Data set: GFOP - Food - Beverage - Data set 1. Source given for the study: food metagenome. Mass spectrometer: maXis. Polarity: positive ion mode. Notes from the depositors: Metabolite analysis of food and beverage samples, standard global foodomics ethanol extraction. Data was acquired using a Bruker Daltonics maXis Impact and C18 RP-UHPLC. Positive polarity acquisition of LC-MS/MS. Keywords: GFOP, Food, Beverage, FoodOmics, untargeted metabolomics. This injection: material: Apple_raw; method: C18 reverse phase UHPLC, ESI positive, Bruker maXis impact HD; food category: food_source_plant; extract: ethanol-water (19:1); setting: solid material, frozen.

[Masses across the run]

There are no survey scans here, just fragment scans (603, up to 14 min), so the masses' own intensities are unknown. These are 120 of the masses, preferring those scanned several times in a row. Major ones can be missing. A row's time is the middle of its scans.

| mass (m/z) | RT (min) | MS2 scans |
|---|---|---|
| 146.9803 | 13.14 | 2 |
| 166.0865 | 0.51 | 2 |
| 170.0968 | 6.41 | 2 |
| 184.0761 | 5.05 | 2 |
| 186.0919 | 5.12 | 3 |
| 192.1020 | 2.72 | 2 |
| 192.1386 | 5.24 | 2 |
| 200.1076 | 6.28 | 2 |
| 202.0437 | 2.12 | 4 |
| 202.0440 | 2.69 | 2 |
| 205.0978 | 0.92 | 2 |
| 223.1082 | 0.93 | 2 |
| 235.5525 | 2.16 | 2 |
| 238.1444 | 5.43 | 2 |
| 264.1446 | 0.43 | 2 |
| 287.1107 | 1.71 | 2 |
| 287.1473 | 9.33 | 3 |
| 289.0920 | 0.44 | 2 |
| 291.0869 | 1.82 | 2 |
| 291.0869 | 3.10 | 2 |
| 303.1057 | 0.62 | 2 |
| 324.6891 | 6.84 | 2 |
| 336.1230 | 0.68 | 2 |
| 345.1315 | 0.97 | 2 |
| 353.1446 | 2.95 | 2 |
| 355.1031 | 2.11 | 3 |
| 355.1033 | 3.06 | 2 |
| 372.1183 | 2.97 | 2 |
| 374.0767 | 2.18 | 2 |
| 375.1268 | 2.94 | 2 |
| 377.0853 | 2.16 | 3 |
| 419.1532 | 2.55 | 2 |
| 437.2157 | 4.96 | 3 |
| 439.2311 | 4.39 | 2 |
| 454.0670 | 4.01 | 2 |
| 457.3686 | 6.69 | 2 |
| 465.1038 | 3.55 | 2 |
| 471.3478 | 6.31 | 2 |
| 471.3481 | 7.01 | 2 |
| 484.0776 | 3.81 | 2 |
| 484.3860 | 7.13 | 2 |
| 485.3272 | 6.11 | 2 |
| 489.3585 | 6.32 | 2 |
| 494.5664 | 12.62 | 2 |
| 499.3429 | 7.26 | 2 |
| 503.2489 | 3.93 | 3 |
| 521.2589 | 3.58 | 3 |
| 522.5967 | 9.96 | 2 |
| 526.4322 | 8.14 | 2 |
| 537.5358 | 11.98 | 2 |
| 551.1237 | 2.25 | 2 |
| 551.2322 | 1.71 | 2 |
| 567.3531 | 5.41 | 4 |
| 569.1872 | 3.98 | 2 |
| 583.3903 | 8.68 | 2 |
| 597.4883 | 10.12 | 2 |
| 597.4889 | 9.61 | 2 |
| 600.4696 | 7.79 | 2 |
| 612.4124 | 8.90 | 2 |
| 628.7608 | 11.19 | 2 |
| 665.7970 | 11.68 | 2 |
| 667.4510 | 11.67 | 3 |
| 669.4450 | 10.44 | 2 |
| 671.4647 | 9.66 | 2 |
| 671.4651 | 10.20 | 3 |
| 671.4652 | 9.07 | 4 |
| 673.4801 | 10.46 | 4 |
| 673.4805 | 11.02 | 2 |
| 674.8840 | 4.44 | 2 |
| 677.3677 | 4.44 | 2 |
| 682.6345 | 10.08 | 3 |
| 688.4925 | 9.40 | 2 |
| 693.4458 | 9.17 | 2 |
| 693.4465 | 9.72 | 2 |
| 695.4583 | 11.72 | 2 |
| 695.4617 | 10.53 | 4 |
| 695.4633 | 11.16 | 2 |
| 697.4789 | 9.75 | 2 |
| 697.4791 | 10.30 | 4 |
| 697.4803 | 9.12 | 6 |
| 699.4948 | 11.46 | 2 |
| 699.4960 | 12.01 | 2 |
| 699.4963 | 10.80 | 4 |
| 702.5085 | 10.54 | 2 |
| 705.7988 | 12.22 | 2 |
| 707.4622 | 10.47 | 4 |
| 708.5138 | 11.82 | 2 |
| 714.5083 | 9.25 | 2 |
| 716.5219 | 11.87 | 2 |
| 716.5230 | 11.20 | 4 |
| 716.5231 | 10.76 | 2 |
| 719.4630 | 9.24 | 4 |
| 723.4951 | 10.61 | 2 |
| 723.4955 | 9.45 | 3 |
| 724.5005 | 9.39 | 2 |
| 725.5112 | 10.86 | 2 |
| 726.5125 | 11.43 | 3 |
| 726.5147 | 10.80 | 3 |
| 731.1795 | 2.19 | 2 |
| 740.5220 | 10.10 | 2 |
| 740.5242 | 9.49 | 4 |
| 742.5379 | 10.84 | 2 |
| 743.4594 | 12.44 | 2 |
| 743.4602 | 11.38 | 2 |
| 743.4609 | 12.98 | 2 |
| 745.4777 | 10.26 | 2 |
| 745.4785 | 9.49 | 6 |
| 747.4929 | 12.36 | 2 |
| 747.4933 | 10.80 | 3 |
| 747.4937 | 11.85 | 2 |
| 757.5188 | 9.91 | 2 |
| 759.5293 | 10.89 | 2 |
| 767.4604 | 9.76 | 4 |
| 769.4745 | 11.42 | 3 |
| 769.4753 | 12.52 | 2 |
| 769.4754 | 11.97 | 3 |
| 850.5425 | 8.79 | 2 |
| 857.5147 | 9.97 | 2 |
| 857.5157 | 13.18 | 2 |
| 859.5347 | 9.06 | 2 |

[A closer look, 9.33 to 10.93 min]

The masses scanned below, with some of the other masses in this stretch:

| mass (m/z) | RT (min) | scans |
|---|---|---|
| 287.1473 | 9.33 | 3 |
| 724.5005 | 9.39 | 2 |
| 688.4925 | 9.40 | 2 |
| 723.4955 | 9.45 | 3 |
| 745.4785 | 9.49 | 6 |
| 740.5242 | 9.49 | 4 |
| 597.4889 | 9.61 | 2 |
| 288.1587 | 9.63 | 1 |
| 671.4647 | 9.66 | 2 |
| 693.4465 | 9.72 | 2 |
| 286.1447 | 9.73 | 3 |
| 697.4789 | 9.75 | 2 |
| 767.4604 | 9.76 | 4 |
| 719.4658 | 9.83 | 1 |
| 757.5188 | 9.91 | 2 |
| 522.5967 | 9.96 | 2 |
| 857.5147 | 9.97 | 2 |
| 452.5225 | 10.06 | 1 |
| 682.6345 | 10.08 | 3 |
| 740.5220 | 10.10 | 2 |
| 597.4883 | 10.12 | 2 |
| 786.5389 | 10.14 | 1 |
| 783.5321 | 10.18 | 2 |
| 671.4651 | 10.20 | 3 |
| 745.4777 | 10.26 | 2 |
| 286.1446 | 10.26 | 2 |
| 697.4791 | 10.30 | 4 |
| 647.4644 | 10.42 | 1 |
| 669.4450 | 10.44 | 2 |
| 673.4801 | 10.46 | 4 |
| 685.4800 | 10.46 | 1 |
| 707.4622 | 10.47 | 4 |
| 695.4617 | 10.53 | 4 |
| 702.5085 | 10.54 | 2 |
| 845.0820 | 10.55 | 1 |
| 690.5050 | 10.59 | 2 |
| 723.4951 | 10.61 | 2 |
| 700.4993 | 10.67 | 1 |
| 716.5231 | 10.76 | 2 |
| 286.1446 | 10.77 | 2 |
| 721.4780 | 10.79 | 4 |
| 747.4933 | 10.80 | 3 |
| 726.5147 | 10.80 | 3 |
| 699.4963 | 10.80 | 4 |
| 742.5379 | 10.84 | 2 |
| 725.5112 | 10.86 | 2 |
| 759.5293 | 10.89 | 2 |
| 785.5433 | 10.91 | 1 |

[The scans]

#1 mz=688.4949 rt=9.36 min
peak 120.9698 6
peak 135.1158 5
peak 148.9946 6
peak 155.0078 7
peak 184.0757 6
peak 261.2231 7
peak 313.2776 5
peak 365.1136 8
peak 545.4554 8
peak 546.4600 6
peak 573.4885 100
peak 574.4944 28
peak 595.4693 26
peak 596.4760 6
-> Composition C37H71NO8P+; not identified further. Estimated probability 1.00. Class: Glycerophospholipids.
Annotated peaks: 184.0757 C12H10NO+; 545.4554 C35H61O4+; 595.4693 C32H68O7P+ loss of C5H3NO

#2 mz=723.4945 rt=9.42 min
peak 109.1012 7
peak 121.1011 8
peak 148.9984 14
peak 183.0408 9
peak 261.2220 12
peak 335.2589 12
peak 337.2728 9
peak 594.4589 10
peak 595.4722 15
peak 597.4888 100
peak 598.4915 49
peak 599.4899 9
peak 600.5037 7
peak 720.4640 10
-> Likely formula C41H71O8P ([M+H]+, ion C41H72O8P+). Estimated probability 0.98.
Annotated peaks: 109.1012 C8H13+; 121.1011 C9H13+; 261.2220 C18H29O+; 335.2589 C21H35O3+; 597.4888 C39H65O4+

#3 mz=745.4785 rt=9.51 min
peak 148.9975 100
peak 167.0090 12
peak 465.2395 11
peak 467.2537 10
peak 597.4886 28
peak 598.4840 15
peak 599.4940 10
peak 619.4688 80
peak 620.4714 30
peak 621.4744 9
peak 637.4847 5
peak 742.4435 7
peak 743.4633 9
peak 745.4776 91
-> Appears at about the same time as scan 2, and together they fit one molecule, C41H71O8P, as [M+H]+ there and [M+Na]+ here. The ion is then C41H71NaO8P+.
Annotated peaks: 148.9975 C2H7NaO4P+; 167.0090 C2H9NaO5P+; 467.2537 C23H41NaO6P+; 597.4886 C39H65O4+; 637.4847 C41H65O5+; 745.4776 C41H71NaO8P+ precursor

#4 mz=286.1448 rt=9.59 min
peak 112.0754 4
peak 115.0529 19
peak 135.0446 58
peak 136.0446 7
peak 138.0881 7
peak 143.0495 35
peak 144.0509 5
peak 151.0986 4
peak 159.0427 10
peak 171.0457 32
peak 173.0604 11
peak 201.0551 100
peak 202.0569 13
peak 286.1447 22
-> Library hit: Piperine; C17H19NO3; [M+H]+; O=C(C=CC=Cc1ccc2c(c1)OCO2)N1CCCCC1. Class: Alkaloids and derivatives.
Annotated peaks: 112.0754 C6H10NO+ (piece *C(=O)N1CCCCC1); 135.0446 C8H7O2+; 143.0495 C10H7O+; 173.0604 C11H9O2+ (piece *C=CC=Cc1ccc2c(c1)OCO2); 201.0551 C12H9O3+ (piece *C(=O)C=CC=Cc1ccc2c(c1)OCO2); 286.1447 C17H20NO3+ precursor

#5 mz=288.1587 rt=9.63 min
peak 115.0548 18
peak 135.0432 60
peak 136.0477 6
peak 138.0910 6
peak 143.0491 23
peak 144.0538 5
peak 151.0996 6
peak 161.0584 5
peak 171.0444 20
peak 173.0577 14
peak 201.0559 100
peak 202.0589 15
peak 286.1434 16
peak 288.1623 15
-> Composition C17H22NO3+; not identified further. Estimated probability 1.00. Class: Benzodioxoles.
Annotated peaks: 115.0548 C9H7+; 138.0910 C8H12NO+; 143.0491 C10H7O+; 171.0444 C11H7O2+; 201.0559 C12H9O3+ loss of C5H13N; 288.1623 C17H22NO3+ precursor

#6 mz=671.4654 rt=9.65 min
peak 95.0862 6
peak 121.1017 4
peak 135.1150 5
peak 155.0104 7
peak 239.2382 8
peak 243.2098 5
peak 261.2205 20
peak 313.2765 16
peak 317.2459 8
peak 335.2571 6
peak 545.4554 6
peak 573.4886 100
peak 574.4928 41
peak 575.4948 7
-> Likely formula C37H67O8P ([M+H]+, ion C37H68O8P+). Estimated probability 0.97. Class: Glycerophospholipids.
Annotated peaks: 95.0862 C7H11+; 121.1017 C9H13+; 155.0104 C3H8O5P+; 239.2382 C16H31O+; 545.4554 C35H61O4+; 573.4886 C37H65O4+ loss of H3PO4

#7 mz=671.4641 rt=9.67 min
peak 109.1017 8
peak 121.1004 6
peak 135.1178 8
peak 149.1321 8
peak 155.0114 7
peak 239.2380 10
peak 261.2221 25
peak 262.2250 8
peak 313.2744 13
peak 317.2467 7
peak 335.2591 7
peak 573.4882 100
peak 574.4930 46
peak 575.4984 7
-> Likely formula C37H67O8P ([M+H]+, ion C37H68O8P+). Estimated probability 0.96. Class: Glycerophospholipids.
Annotated peaks: 109.1017 C8H13+; 121.1004 C9H13+; 135.1178 C10H15+; 149.1321 C11H17+; 155.0114 C3H8O5P+; 239.2380 C16H31O+; 261.2221 C18H29O+; 313.2744 C19H37O3+; 335.2591 C21H35O3+; 573.4882 C37H65O4+ loss of H3PO4

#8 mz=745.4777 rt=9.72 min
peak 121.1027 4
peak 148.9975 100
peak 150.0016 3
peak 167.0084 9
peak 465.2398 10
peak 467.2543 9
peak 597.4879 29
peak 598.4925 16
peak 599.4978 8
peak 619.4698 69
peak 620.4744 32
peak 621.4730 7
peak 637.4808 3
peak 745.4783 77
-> This mass peaks at the same time as that of scan 2, and the two masses fit one molecule, C41H71O8P, as [M+H]+ there and [M+Na]+ here. That would make the ion C41H71NaO8P+.
Annotated peaks: 148.9975 C2H7NaO4P+; 167.0084 C2H9NaO5P+; 465.2398 C25H38O6P+; 467.2543 C23H41NaO6P+; 598.4925 C37H67NaO4+•; 745.4783 C41H71NaO8P+ precursor

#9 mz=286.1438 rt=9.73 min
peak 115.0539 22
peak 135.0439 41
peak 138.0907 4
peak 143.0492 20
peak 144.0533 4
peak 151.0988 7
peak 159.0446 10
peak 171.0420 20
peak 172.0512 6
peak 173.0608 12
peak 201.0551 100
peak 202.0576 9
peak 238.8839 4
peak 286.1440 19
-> Level 2: Piperine | C17H19NO3 | [M+H]+ | O=C(C=CC=Cc1ccc2c(c1)OCO2)N1CCCCC1. Class: Alkaloids and derivatives.
Annotated peaks: 115.0539 C9H7+; 135.0439 C8H7O2+; 143.0492 C10H7O+; 159.0446 C10H7O2+; 173.0608 C11H9O2+ (piece *C=CC=Cc1ccc2c(c1)OCO2); 201.0551 C12H9O3+ (piece *C(=O)C=CC=Cc1ccc2c(c1)OCO2); 286.1440 C17H20NO3+ precursor

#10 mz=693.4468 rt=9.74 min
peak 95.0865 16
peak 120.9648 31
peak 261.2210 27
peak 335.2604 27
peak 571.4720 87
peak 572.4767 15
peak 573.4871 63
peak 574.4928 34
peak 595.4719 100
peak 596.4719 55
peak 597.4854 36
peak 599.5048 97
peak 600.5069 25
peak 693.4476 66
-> Elutes with scan 6, and the two masses fit one molecule, C37H67O8P, as [M+H]+ there and [M+Na]+ here. Likely the lipid PA 34:3 (C37H67O8P, [M+Na]+). This ion alone may not settle the call. Estimated probability 0.74.
Annotated peaks: 95.0865 C7H11+; 261.2210 C18H29O+; 571.4720 C35H64NaO4+; 573.4871 C35H66NaO4+; 595.4719 C37H64NaO4+ loss of H3PO4; 597.4854 C37H66NaO4+ loss of HO4P; 693.4476 C37H67NaO8P+ precursor

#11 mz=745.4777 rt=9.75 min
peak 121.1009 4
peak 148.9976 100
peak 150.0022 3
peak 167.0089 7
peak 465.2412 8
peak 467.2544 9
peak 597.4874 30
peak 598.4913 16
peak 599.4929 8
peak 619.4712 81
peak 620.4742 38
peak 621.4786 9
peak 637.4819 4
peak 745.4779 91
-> This mass peaks at the same time as that of scan 2, and the two masses fit one molecule, C41H71O8P, as [M+H]+ there and [M+Na]+ here. That would make the ion C41H71NaO8P+.
Annotated peaks: 121.1009 C9H13+; 148.9976 C2H7NaO4P+; 167.0089 C2H9NaO5P+; 465.2412 C25H38O6P+; 467.2544 C23H41NaO6P+; 745.4779 C41H71NaO8P+ precursor

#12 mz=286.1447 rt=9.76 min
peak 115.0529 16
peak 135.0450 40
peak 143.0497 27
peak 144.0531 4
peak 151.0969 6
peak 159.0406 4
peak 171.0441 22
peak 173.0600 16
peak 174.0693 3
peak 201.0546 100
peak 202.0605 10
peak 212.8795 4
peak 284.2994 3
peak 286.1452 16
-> C17H19NO3, seen as [M+H]+. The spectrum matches Piperine, O1COc2cc(C=CC=CC(=O)N3CCCCC3)ccc21 (MSI level 2). Compound class: Alkaloids and derivatives.
Annotated peaks: 135.0450 C8H7O2+; 143.0497 C10H7O+; 171.0441 C11H7O2+; 173.0600 C11H9O2+ (piece *C=CC=Cc1ccc2c(c1)OCO2); 201.0546 C12H9O3+ (piece *C(=O)C=CC=Cc1ccc2c(c1)OCO2); 286.1452 C17H20NO3+ precursor

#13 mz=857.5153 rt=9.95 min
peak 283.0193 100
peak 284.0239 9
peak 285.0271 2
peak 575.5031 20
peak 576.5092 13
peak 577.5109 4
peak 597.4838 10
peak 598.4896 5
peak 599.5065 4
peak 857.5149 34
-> Likely formula C43H79O13P ([M+Na]+, ion C43H79NaO13P+). Estimated probability 0.98. Class: Glycerophospholipids.
Annotated peaks: 283.0193 C6H13NaO9P+

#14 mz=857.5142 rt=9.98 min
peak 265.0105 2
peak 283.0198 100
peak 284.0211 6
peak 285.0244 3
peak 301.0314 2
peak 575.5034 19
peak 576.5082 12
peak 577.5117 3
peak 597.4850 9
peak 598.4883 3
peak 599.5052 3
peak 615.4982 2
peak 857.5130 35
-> Likely formula C43H79O13P ([M+Na]+, ion C43H79NaO13P+). Estimated probability 0.99. Class: Glycerophospholipids.
Annotated peaks: 283.0198 C6H13NaO9P+; 857.5130 C43H79NaO13P+ precursor

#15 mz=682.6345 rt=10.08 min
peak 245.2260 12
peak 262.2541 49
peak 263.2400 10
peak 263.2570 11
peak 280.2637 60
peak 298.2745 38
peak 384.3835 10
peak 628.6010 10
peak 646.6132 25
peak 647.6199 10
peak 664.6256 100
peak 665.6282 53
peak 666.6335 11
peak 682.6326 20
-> Likely formula C42H83NO5 ([M+H]+, ion C42H84NO5+). Estimated probability 0.99. Class: Sphingolipids.
Annotated peaks: 245.2260 C18H29+; 262.2541 C18H32N+; 280.2637 C18H34NO+; 298.2745 C18H36NO2+; 384.3835 C24H50NO2+; 646.6132 C42H80NO3+ loss of 2 H2O; 664.6256 C42H82NO4+ loss of H2O; 682.6326 C42H84NO5+ precursor

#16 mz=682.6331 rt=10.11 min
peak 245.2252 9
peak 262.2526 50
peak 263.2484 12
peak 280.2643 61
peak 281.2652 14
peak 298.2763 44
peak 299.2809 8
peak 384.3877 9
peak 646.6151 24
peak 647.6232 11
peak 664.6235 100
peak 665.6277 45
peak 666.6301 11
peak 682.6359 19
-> Likely formula C42H83NO5 ([M+H]+, ion C42H84NO5+). Estimated probability 0.98. Class: Sphingolipids.
Annotated peaks: 262.2526 C18H32N+; 280.2643 C18H34NO+; 646.6151 C42H80NO3+ loss of 2 H2O; 664.6235 C42H82NO4+ loss of H2O; 682.6359 C42H84NO5+ precursor

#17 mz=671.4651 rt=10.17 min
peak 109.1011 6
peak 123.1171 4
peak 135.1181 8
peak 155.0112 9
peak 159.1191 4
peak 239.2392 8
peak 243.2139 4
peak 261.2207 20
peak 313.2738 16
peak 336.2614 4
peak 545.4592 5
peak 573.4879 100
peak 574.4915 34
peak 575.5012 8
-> Likely formula C37H67O8P ([M+H]+, ion C37H68O8P+). Estimated probability 0.97. Class: Glycerophospholipids.
Annotated peaks: 109.1011 C8H13+; 155.0112 C3H8O5P+; 261.2207 C18H29O+; 313.2738 C19H37O3+; 573.4879 C37H65O4+ loss of H3PO4

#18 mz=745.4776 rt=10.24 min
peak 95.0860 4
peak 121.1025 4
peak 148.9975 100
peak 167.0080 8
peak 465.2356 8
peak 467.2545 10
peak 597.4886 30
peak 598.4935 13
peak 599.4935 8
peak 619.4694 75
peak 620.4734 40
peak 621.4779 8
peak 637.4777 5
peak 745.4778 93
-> Likely formula C41H71O8P ([M+Na]+, ion C41H71NaO8P+). Estimated probability 0.95. Class: Glycerophospholipids.
Annotated peaks: 95.0860 C7H11+; 148.9975 C2H7NaO4P+; 167.0080 C2H9NaO5P+; 467.2545 C23H41NaO6P+; 597.4886 C39H65O4+; 745.4778 C41H71NaO8P+ precursor

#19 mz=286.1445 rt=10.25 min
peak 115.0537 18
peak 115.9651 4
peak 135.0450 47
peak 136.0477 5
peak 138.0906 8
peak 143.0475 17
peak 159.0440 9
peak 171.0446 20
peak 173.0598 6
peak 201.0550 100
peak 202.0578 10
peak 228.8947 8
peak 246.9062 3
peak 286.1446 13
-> Composition C17H20NO3+; not identified further. Estimated probability 1.00. Class: Benzodioxoles.
Annotated peaks: 115.0537 C9H7+; 135.0450 C8H7O2+; 138.0906 C8H12NO+; 159.0440 C10H7O2+; 171.0446 C11H7O2+; 173.0598 C11H9O2+; 201.0550 C12H9O3+ loss of C5H11N; 286.1446 C17H20NO3+ precursor

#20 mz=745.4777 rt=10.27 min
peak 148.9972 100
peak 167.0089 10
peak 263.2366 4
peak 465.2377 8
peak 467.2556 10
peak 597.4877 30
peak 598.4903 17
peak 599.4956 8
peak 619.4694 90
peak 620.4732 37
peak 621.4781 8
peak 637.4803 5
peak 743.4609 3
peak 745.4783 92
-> Likely formula C41H71O8P ([M+Na]+, ion C41H71NaO8P+). Estimated probability 0.95. Class: Glycerophospholipids.
Annotated peaks: 148.9972 C2H7NaO4P+; 167.0089 C2H9NaO5P+; 465.2377 C23H39NaO6P+; 467.2556 C25H40O6P+; 637.4803 C39H66NaO5+; 745.4783 C41H71NaO8P+ precursor

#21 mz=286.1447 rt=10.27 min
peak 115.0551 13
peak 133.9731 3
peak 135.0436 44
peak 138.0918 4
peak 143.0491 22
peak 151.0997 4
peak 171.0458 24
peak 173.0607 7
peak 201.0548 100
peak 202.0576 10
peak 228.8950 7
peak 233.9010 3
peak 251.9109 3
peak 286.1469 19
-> Putatively Piperine (C17H19NO3, [M+H]+): C1Oc2ccc(C=CC=CC(=O)N3CCCCC3)cc2O1. Compound class: Alkaloids and derivatives.
Annotated peaks: 115.0551 C9H7+; 135.0436 C8H7O2+; 143.0491 C10H7O+; 173.0607 C11H9O2+ (piece *C=CC=Cc1ccc2c(c1)OCO2); 201.0548 C12H9O3+ (piece *C(=O)C=CC=Cc1ccc2c(c1)OCO2); 286.1469 C17H20NO3+ precursor

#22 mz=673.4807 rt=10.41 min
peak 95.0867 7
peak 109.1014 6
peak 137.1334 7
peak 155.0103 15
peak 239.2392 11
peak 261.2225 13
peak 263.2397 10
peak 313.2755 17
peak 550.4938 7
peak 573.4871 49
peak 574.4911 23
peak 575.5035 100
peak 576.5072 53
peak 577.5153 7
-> Likely formula C37H69O8P ([M+H]+, ion C37H70O8P+). Estimated probability 0.93. Class: Glycerophospholipids.
Annotated peaks: 109.1014 C8H13+; 137.1334 C10H17+; 155.0103 C3H8O5P+; 261.2225 C18H29O+; 573.4871 C37H65O4+; 575.5035 C37H67O4+ loss of H3PO4

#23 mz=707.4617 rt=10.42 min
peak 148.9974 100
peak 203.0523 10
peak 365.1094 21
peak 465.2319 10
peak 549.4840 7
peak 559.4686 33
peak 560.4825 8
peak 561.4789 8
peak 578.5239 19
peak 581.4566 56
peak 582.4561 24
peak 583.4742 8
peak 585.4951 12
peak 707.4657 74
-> Likely formula C38H69O8P ([M+Na]+, ion C38H69NaO8P+). Estimated probability 0.95. Class: Glycerophospholipids.
Annotated peaks: 148.9974 C2H7NaO4P+; 559.4686 C34H64NaO4+; 707.4657 C38H69NaO8P+ precursor

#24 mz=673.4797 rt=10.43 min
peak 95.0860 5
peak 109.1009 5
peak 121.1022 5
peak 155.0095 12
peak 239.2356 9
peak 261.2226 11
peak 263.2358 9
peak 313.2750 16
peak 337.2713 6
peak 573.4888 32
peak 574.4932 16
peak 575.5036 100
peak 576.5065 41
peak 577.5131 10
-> Likely formula C37H69O8P ([M+H]+, ion C37H70O8P+). Estimated probability 0.96. Class: Glycerophospholipids.
Annotated peaks: 95.0860 C7H11+; 109.1009 C8H13+; 121.1022 C9H13+; 261.2226 C18H29O+; 313.2750 C19H37O3+; 573.4888 C37H65O4+; 575.5036 C37H67O4+ loss of H3PO4

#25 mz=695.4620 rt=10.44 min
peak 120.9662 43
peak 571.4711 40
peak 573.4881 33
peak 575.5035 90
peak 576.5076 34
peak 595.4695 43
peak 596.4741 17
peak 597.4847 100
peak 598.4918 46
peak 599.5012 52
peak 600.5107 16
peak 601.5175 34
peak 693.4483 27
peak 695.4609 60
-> Appears at about the same time as scan 22, and the two masses fit one molecule, C37H69O8P, as [M+H]+ there and [M+Na]+ here. That would make the ion C37H69NaO8P+.
Annotated peaks: 571.4711 C35H64NaO4+; 575.5035 C35H68NaO4+; 597.4847 C37H66NaO4+ loss of H3PO4; 599.5012 C37H68NaO4+ loss of HO4P; 695.4609 C37H69NaO8P+ precursor

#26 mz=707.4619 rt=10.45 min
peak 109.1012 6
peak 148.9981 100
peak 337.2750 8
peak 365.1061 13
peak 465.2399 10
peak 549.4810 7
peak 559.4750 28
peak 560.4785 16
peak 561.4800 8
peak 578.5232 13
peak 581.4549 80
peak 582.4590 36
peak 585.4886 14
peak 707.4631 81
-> Likely formula C38H69O8P ([M+Na]+, ion C38H69NaO8P+). Estimated probability 0.97. Class: Glycerophospholipids.
Annotated peaks: 109.1012 C8H13+; 148.9981 C2H7NaO4P+; 337.2750 C21H37O3+; 707.4631 C38H69NaO8P+ precursor

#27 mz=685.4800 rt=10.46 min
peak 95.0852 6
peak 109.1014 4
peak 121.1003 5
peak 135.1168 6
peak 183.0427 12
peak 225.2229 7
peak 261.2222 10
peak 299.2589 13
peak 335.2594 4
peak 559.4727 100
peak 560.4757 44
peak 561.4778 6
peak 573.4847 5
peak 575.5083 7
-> Elutes with scan 23, and together they fit one molecule, C38H69O8P, as [M+Na]+ there and [M+H]+ here. Tentatively CCC=CCC=CCC=CCCCCCCCC(=O)OC(COC(=O)CCCCCCCCCCCCCC)COP(=O)(O)OCC or a related isomer (C38H69O8P, [M+H]+). Estimated probability 0.53. Class: Glycerophospholipids.
Annotated peaks: 95.0852 C7H11+; 121.1003 C9H13+; 135.1168 C10H15+; 183.0427 C5H12O5P+; 261.2222 C18H29O+; 299.2589 C18H35O3+; 335.2594 C21H35O3+; 559.4727 C36H63O4+
Ranked candidates for C38H69O8P [M+H]+: CCC=CCC=CCC=CCCCCCCCC(=O)OC(COC(=O)CCCCCCCCCCCCCC)COP(=O)(O)OCC 32%; other 68%

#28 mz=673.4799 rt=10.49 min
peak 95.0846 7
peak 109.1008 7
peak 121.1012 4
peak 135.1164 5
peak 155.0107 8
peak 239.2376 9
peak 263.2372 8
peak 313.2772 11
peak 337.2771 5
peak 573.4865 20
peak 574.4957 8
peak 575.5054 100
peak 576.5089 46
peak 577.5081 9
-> Likely formula C37H69O8P ([M+H]+, ion C37H70O8P+). Estimated probability 0.97. Class: Glycerophospholipids.
Annotated peaks: 109.1008 C8H13+; 121.1012 C9H13+; 135.1164 C10H15+; 155.0107 C3H8O5P+; 239.2376 C16H31O+; 263.2372 C18H31O+; 575.5054 C37H67O4+ loss of H3PO4

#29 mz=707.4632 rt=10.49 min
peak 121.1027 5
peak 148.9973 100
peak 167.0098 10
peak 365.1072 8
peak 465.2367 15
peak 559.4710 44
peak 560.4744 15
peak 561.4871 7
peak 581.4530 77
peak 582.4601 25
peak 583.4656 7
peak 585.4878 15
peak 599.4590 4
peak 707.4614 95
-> Elutes with scan 27, and the two masses fit one molecule, C38H69O8P, as [M+H]+ there and [M+Na]+ here. The ion is then C38H69NaO8P+.
Annotated peaks: 148.9973 C2H7NaO4P+; 465.2367 C23H39NaO6P+; 585.4878 C36H66NaO4+; 599.4590 C36H65NaO3P+; 707.4614 C38H69NaO8P+ precursor

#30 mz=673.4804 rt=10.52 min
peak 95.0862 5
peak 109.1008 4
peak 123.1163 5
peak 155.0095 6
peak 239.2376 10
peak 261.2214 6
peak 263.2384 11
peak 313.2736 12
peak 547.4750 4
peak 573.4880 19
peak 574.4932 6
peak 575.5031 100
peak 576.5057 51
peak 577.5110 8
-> Likely formula C37H69O8P ([M+H]+, ion C37H70O8P+). Estimated probability 0.97. Class: Glycerophospholipids.
Annotated peaks: 95.0862 C7H11+; 109.1008 C8H13+; 123.1163 C9H15+; 239.2376 C16H31O+; 261.2214 C18H29O+; 313.2736 C19H37O3+; 573.4880 C37H65O4+; 575.5031 C37H67O4+ loss of H3PO4

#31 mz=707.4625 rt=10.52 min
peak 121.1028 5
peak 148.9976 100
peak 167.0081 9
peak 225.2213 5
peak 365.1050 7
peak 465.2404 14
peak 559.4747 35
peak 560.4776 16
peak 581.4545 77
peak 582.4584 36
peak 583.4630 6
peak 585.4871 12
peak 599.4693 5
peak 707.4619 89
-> Elutes with scan 27, and the two masses fit one molecule, C38H69O8P, as [M+H]+ there and [M+Na]+ here. That would make the ion C38H69NaO8P+.
Annotated peaks: 148.9976 C2H7NaO4P+; 167.0081 C2H9NaO5P+; 225.2213 C15H29O+; 585.4871 C36H66NaO4+; 599.4693 C38H63O5+; 707.4619 C38H69NaO8P+ precursor

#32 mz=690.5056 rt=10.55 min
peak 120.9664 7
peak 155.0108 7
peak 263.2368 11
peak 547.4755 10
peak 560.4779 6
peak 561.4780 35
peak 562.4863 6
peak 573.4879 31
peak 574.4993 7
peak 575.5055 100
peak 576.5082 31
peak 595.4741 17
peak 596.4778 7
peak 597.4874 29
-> Composition C37H73NO8P+; not identified further. Estimated probability 0.94. Class: Glycerophospholipids.
Annotated peaks: 155.0108 C3H8O5P+; 263.2368 C18H31O+; 595.4741 C35H66NO4P+•; 597.4874 C32H70O7P+ loss of C5H3NO

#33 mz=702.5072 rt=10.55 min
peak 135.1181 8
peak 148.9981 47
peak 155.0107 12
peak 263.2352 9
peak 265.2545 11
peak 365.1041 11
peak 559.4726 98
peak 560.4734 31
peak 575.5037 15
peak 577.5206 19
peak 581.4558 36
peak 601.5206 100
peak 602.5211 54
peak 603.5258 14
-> Elutes with scan 27, and together they fit one molecule, C38H69O8P, as [M+H]+ there and [M+NH4]+ here. That would make the ion C38H73NO8P+.
Annotated peaks: 155.0107 C3H8O5P+; 559.4726 C36H63O4+; 575.5037 C37H67O4+; 577.5206 C37H69O4+; 581.4558 C31H66O7P+

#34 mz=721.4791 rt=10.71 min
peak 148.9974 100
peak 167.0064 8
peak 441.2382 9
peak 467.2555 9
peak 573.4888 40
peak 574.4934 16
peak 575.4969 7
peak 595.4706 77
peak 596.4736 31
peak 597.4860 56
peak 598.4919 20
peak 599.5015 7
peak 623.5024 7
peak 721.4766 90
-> Likely formula C39H71O8P ([M+Na]+, ion C39H71NaO8P+). Estimated probability 0.95. Class: Glycerophospholipids.
Annotated peaks: 148.9974 C2H7NaO4P+; 441.2382 C21H39NaO6P+; 467.2555 C25H40O6P+; 573.4888 C37H65O4+; 597.4860 C37H66NaO4+; 599.5015 C37H68NaO4+; 623.5024 C39H68NaO4+ loss of H3PO4; 721.4766 C39H71NaO8P+ precursor

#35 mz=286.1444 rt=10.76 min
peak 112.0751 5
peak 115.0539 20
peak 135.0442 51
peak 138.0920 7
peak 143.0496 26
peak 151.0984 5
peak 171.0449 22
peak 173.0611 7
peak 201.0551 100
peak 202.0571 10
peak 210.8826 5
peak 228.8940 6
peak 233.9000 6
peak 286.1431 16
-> Composition C17H20NO3+; not identified further. Estimated probability 1.00. Class: Benzodioxoles.
Annotated peaks: 112.0751 C6H10NO+; 115.0539 C9H7+; 135.0442 C8H7O2+; 138.0920 C8H12NO+; 143.0496 C10H7O+; 171.0449 C11H7O2+; 201.0551 C12H9O3+ loss of C5H11N; 286.1431 C17H20NO3+ precursor

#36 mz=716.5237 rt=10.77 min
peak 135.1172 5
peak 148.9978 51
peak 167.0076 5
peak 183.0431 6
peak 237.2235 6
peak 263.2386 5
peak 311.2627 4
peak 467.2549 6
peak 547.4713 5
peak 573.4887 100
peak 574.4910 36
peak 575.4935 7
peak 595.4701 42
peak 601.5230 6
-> Tentatively CCC=CCC=CCC=CCCCCCCCC(=O)OC(COC(=O)CCCCCCCCCCCCCCC)COP(=O)(O)OCC or a related isomer (C39H71O8P, [M+NH4]+). Estimated probability 0.64.
Annotated peaks: 135.1172 C10H15+; 547.4713 C35H63O4+; 573.4887 C37H65O4+; 595.4701 C32H68O7P+

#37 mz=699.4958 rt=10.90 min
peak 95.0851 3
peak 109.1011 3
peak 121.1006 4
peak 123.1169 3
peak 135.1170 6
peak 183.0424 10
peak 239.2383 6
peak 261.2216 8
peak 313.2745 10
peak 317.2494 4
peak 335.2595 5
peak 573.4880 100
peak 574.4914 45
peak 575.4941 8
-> Comes out with scan 36, and the two masses fit one molecule, C39H71O8P, as [M+NH4]+ there and [M+H]+ here. Tentatively CCC=CCC=CCC=CCCCCCCCC(=O)OC(COC(=O)CCCCCCCCCCCCCCC)COP(=O)(O)OCC or a related isomer (C39H71O8P, [M+H]+). Estimated probability 0.68. Class: Glycerophospholipids.
Annotated peaks: 135.1170 C10H15+; 183.0424 C5H12O5P+; 261.2216 C18H29O+; 313.2745 C19H37O3+; 335.2595 C21H35O3+; 573.4880 C37H65O4+

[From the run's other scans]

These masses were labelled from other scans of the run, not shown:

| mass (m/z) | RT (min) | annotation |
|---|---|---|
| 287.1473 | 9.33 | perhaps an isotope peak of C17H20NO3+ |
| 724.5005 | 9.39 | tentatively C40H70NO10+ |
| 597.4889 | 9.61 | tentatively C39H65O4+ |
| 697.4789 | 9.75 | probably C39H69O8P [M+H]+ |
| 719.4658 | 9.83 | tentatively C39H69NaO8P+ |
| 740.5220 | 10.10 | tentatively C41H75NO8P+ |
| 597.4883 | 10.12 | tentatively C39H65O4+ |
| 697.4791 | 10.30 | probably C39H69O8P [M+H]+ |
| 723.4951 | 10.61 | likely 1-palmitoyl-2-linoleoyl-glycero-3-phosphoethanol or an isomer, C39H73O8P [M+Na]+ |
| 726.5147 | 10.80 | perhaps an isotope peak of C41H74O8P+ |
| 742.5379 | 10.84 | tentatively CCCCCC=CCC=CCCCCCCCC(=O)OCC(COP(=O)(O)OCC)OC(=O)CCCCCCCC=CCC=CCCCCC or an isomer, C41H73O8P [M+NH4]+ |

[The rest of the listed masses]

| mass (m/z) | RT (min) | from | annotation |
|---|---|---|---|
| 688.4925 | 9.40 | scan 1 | C37H71NO8P+ |
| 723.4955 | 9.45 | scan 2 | probably C41H71O8P [M+H]+ |
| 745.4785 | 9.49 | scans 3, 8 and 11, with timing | probably [M+Na]+ of the molecule that gives 723.4955 (C41H71O8P) |
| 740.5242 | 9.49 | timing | probably [M+NH4]+ of the molecule that gives 723.4955 (C41H71O8P) |
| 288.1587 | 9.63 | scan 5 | C17H22NO3+ |
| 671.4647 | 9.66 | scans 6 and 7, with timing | probably [M+H]+ of the molecule that gives 693.4465 (likely PA 34:3) |
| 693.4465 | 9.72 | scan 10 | likely PA 34:3, C37H67O8P [M+Na]+ |
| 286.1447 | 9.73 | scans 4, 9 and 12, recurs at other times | putatively Piperine, C17H19NO3 [M+H]+ (perhaps background, or a peak's tail) |
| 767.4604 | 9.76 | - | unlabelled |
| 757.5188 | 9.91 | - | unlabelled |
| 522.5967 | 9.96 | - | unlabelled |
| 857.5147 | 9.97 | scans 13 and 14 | probably C43H79O13P [M+Na]+ |
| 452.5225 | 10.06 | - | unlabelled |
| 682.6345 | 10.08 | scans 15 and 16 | probably C42H83NO5 [M+H]+ |
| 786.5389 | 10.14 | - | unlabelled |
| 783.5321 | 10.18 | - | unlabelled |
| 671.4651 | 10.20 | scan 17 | probably C37H67O8P [M+H]+ |
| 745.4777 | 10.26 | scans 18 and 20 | probably C41H71O8P [M+Na]+ |
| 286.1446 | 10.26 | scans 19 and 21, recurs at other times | putatively Piperine, C17H19NO3 [M+H]+ (perhaps background, or a peak's tail) |
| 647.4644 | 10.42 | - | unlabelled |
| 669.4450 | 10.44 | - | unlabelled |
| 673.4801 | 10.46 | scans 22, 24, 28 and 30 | probably C37H69O8P [M+H]+ |
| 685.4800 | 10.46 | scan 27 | tentatively CCC=CCC=CCC=CCCCCCCCC(=O)OC(COC(=O)CCCCCCCCCCCCCC)COP(=O)(O)OCC or an isomer, C38H69O8P [M+H]+ |
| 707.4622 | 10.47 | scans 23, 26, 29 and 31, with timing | probably [M+Na]+ of the molecule that gives 685.4800 (C38H69O8P) |
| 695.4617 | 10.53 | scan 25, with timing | probably [M+Na]+ of the molecule that gives 673.4801 (C37H69O8P) |
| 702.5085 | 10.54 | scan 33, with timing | probably [M+NH4]+ of the molecule that gives 685.4800 (C38H69O8P) |
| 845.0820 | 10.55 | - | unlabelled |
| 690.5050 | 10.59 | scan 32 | C37H73NO8P+ |
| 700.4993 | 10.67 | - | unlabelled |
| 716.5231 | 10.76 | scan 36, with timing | probably [M+NH4]+ of the molecule that gives 699.4963 (C39H71O8P) |
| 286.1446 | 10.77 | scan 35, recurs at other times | C17H20NO3+ (perhaps background, or a peak's tail) |
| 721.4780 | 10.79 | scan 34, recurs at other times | probably C39H71O8P [M+Na]+ (perhaps background, or a peak's tail) |
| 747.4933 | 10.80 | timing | probably [M+Na]+ of the molecule that gives 742.5379 (C41H73O8P) |
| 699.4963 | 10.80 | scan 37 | tentatively CCC=CCC=CCC=CCCCCCCCC(=O)OC(COC(=O)CCCCCCCCCCCCCCC)COP(=O)(O)OCC or an isomer, C39H71O8P [M+H]+ |
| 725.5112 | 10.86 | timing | probably [M+H]+ of the molecule that gives 742.5379 (C41H73O8P) |
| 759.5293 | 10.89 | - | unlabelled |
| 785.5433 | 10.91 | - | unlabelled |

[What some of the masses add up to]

- At 9.45 min, 3 masses probably come from one molecule, C41H71O8P: 723.4955 [M+H]+, 745.4785 [M+Na]+ and 740.5242 [M+NH4]+.
- At 9.72 min, 2 masses probably come from one molecule, likely PA 34:3 (C37H67O8P): 693.4465 [M+Na]+ and 671.4647 [M+H]+.
- At 10.46 min, 2 masses probably come from one molecule, C37H69O8P: 673.4801 [M+H]+ and 695.4617 [M+Na]+.
- At 10.46 min, 3 masses probably come from one molecule, tentatively CCC=CCC=CCC=CCCCCCCCC(=O)OC(COC(=O)CCCCCCCCCCCCCC)COP(=O)(O)OCC or an isomer (C38H69O8P): 685.4800 [M+H]+, 707.4622 [M+Na]+ and 702.5085 [M+NH4]+.
- At 10.80 min, 2 masses probably come from one molecule, tentatively CCC=CCC=CCC=CCCCCCCCC(=O)OC(COC(=O)CCCCCCCCCCCCCCC)COP(=O)(O)OCC or an isomer (C39H71O8P): 699.4963 [M+H]+ and 716.5231 [M+NH4]+.
- At 10.84 min, 3 masses probably come from one molecule, tentatively CCCCCC=CCC=CCCCCCCCC(=O)OCC(COP(=O)(O)OCC)OC(=O)CCCCCCCC=CCC=CCCCCC or an isomer (C41H73O8P): 742.5379 [M+NH4]+, 725.5112 [M+H]+ and 747.4933 [M+Na]+.